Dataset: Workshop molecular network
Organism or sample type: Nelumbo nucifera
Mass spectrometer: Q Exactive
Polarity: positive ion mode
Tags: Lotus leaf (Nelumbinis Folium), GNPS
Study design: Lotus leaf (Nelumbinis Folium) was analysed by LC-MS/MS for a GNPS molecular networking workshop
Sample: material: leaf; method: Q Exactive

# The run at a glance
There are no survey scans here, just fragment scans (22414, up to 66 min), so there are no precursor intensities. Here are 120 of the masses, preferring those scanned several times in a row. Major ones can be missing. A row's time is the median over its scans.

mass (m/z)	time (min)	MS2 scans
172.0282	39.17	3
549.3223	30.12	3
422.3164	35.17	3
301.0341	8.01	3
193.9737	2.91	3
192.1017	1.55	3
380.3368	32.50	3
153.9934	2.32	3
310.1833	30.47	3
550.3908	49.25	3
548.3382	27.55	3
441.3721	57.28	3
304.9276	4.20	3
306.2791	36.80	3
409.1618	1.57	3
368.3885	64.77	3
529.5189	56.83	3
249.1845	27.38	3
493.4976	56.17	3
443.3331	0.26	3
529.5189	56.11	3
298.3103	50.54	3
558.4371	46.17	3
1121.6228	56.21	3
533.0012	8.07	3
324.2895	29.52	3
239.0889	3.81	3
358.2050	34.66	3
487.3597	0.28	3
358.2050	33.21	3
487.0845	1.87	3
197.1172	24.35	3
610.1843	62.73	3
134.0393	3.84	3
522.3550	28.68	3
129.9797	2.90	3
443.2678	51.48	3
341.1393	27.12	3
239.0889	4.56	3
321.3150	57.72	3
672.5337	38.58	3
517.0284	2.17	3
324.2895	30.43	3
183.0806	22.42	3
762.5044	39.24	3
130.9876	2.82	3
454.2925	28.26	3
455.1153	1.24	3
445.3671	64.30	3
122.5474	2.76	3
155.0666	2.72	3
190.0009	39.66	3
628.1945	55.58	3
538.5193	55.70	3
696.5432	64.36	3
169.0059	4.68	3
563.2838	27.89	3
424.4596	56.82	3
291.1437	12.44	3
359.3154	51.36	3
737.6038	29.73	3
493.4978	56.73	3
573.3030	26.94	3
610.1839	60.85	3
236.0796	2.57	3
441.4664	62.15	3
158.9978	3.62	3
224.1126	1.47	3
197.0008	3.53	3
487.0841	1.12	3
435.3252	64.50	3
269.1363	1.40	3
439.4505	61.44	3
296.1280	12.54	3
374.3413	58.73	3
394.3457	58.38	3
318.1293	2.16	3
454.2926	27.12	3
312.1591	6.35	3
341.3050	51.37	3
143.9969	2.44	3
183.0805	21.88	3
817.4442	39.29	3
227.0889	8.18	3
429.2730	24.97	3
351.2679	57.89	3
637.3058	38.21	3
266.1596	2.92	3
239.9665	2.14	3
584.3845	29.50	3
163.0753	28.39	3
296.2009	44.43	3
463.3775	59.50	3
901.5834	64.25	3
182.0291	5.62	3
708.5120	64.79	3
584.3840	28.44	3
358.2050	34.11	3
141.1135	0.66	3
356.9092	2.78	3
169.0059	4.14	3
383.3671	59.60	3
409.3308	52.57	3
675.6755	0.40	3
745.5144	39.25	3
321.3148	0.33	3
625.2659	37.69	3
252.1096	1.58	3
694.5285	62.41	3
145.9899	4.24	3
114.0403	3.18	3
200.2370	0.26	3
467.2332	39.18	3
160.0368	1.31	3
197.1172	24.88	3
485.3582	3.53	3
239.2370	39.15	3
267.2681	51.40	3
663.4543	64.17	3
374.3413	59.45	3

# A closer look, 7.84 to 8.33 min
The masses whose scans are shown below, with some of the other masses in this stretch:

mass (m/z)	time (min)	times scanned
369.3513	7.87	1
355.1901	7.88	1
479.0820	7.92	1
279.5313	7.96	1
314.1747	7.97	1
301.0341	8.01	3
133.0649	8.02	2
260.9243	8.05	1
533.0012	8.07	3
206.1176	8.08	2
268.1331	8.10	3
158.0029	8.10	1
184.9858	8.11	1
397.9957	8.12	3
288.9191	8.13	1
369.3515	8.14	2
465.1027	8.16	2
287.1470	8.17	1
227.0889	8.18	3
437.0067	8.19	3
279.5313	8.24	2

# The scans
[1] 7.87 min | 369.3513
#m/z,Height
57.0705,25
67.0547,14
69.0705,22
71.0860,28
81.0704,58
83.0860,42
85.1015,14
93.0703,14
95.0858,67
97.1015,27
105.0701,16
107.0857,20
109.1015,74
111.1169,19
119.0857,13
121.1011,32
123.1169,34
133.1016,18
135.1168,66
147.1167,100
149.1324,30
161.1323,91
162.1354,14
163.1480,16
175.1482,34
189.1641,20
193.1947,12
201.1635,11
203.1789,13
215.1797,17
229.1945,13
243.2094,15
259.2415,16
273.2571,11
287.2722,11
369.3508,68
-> Composition C27H45+; not identified further. Estimated probability 1.00. Class: Steroids and steroid derivatives.

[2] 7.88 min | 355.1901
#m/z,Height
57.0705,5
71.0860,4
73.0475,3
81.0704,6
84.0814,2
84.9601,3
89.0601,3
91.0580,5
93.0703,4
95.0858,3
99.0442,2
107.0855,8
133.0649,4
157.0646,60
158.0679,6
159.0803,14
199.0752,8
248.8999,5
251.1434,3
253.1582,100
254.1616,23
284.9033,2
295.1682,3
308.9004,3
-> Ion C22H27O4+, likely [M+H]+ of C22H26O4; structure open. Estimated probability 0.98. Class: Steroids and steroid derivatives.
Structure candidates for C22H26O4 [M+H]+, most likely first: CC(=O)Oc1ccc2c(c1)CCC1C2=CCC2(C)C(OC(C)=O)CCC12 0.37 | something else 0.63

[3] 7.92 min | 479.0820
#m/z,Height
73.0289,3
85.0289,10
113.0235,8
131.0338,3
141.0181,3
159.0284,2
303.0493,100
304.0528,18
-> [M+H]+ of C21H18O13: Quercetin-3-O-glucuronide, O=C(O)C1OC(Oc2c(-c3ccc(O)c(O)c3)oc3cc(O)cc(O)c3c2=O)C(O)C(O)C1O, or an isomer much like it. Estimated probability 0.92. Class: Flavonoids.
Structure candidates for C21H18O13 [M+H]+, most likely first: Quercetin-3-O-glucuronide, O=C(O)C1OC(Oc2c(-c3ccc(O)c(O)c3)oc3cc(O)cc(O)c3c2=O)C(O)C(O)C1O 0.43 | something else 0.57

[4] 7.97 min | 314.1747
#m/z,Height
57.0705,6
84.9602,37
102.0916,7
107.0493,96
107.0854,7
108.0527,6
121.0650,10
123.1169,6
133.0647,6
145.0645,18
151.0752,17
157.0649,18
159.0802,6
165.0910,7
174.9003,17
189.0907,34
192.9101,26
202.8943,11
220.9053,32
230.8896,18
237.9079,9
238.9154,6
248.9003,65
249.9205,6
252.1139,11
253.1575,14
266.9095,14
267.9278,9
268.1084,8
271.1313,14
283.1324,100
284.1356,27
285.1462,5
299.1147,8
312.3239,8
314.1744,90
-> Composition C19H24NO3+; not identified further. Estimated probability 1.00.

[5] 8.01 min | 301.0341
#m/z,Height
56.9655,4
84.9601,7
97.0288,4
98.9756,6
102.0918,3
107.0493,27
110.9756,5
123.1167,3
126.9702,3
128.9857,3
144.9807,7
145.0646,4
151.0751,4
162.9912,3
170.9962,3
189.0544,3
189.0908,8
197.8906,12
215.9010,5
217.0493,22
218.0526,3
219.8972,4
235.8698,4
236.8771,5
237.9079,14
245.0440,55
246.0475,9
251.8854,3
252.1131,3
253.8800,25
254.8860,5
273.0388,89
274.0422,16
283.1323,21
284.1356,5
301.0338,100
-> Ion C15H9O7+, likely [M+H]+ of C15H8O7; structure open. Estimated probability 0.77.

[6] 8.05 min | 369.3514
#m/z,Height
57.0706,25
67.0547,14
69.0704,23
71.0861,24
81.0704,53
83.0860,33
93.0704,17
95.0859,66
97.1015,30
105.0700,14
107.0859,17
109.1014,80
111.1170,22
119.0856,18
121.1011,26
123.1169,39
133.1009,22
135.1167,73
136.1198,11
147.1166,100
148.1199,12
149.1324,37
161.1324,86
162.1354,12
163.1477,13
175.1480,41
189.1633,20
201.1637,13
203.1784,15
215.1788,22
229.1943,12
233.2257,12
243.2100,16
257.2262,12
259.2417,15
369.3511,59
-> Composition C27H45+; not identified further. Estimated probability 1.00. Class: Steroids and steroid derivatives.

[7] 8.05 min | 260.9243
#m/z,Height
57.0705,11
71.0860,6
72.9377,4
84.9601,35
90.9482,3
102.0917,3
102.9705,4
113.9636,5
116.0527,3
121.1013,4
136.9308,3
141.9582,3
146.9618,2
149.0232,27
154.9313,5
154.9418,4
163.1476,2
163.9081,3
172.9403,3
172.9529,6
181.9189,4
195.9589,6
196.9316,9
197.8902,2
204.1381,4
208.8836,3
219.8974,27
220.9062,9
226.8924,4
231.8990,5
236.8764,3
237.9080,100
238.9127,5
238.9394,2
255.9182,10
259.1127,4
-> Likely inorganic or metal-containing ion. Estimated probability 0.80.

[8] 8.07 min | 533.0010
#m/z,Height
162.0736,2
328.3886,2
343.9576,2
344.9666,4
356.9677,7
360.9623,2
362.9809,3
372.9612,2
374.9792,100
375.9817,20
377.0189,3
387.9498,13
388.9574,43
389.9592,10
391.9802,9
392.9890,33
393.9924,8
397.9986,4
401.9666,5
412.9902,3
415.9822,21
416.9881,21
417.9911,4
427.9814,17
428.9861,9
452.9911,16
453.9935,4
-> Likely inorganic or metal-containing ion. Estimated probability 0.80.

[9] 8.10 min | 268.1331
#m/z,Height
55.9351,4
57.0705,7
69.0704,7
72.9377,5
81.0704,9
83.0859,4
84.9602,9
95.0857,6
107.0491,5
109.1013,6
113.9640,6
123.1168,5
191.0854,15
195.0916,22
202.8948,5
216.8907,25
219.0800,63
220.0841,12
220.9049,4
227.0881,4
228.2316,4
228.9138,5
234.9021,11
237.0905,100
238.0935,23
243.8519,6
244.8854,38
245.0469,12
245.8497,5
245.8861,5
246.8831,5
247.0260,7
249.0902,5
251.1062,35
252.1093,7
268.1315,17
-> Composition C17H18NO2+; not identified further. Estimated probability 1.00.

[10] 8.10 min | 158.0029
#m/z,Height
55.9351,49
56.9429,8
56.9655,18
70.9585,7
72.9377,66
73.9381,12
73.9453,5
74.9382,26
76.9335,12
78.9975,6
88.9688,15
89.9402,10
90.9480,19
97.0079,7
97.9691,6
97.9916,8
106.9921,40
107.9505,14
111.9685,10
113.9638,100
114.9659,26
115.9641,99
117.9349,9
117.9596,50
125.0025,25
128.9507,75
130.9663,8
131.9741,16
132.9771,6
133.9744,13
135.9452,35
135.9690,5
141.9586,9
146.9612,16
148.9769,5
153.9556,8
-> Likely inorganic or metal-containing ion. Estimated probability 0.80.

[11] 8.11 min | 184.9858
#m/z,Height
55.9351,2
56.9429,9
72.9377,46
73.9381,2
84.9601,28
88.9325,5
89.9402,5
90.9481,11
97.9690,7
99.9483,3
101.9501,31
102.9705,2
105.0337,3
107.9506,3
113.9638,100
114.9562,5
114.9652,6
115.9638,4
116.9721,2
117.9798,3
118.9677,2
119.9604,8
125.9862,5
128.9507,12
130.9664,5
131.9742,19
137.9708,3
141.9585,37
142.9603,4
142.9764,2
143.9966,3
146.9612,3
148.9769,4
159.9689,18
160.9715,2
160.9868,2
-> Likely inorganic or metal-containing ion. Estimated probability 0.80.

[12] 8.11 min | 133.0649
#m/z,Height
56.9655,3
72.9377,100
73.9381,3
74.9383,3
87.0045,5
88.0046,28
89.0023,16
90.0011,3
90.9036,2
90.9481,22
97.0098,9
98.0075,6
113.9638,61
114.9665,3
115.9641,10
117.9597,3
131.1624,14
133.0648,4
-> Tentative composition C9H9O+. This spectrum alone may not be enough to confirm it. Much of the strong signal is not assigned to this ion.

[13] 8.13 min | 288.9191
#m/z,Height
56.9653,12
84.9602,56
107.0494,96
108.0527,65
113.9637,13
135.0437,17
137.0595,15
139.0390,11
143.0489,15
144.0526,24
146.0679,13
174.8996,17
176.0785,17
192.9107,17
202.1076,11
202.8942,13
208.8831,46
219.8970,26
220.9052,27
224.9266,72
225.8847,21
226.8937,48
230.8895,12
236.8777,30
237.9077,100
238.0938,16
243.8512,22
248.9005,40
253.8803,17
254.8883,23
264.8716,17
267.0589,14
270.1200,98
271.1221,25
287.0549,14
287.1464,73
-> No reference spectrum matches. Formula: undetermined.

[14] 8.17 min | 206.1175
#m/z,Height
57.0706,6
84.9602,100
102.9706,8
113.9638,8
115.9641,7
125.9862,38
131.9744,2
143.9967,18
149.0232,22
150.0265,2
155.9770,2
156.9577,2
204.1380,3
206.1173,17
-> Reads as calcium adduct ion (CaC6H20N3O2+). Estimated probability 0.56.

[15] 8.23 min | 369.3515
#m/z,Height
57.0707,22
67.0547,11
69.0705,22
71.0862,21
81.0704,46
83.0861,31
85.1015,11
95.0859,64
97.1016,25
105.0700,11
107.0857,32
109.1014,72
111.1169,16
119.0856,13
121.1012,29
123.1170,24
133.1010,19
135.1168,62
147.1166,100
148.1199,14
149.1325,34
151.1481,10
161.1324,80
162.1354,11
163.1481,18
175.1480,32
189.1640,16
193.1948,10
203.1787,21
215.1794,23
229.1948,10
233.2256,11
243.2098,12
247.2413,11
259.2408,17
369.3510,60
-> Composition C27H45+; not identified further. Estimated probability 1.00. Class: Steroids and steroid derivatives.

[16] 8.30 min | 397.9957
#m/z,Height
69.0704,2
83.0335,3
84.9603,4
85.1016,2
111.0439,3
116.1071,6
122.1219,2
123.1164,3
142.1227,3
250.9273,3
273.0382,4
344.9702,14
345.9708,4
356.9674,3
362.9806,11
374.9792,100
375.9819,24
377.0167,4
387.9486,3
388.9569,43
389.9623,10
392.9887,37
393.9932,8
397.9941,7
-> Likely inorganic or metal-containing ion. Estimated probability 0.80.

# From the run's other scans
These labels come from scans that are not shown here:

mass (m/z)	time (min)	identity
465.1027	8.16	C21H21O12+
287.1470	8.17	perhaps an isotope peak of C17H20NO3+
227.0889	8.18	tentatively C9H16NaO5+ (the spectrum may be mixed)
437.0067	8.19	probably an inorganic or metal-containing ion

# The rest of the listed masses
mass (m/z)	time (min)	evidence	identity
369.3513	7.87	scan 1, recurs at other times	C27H45+ (perhaps background, or a peak's tail)
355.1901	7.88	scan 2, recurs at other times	probably C22H26O4 [M+H]+ (perhaps background, or a peak's tail)
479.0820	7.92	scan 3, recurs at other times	Quercetin-3-O-glucuronide or an isomer, C21H18O13 [M+H]+ (perhaps background, or a peak's tail)
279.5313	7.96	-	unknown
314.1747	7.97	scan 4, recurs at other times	C19H24NO3+ (perhaps background, or a peak's tail)
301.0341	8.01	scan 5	probably C15H8O7 [M+H]+
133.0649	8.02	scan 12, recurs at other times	tentatively C9H9O+ (the spectrum may be mixed) (perhaps background, or a peak's tail)
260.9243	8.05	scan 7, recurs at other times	probably an inorganic or metal-containing ion (perhaps background, or a peak's tail)
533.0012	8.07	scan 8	probably an inorganic or metal-containing ion
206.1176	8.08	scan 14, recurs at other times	probably a calcium adduct ion (perhaps background, or a peak's tail)
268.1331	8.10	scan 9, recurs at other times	C17H18NO2+ (perhaps background, or a peak's tail)
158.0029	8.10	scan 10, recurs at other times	probably an inorganic or metal-containing ion (perhaps background, or a peak's tail)
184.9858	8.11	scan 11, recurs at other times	probably an inorganic or metal-containing ion (perhaps background, or a peak's tail)
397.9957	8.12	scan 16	probably an inorganic or metal-containing ion
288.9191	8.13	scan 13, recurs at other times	unknown (perhaps background, or a peak's tail)
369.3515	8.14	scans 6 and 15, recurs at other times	C27H45+ (perhaps background, or a peak's tail)
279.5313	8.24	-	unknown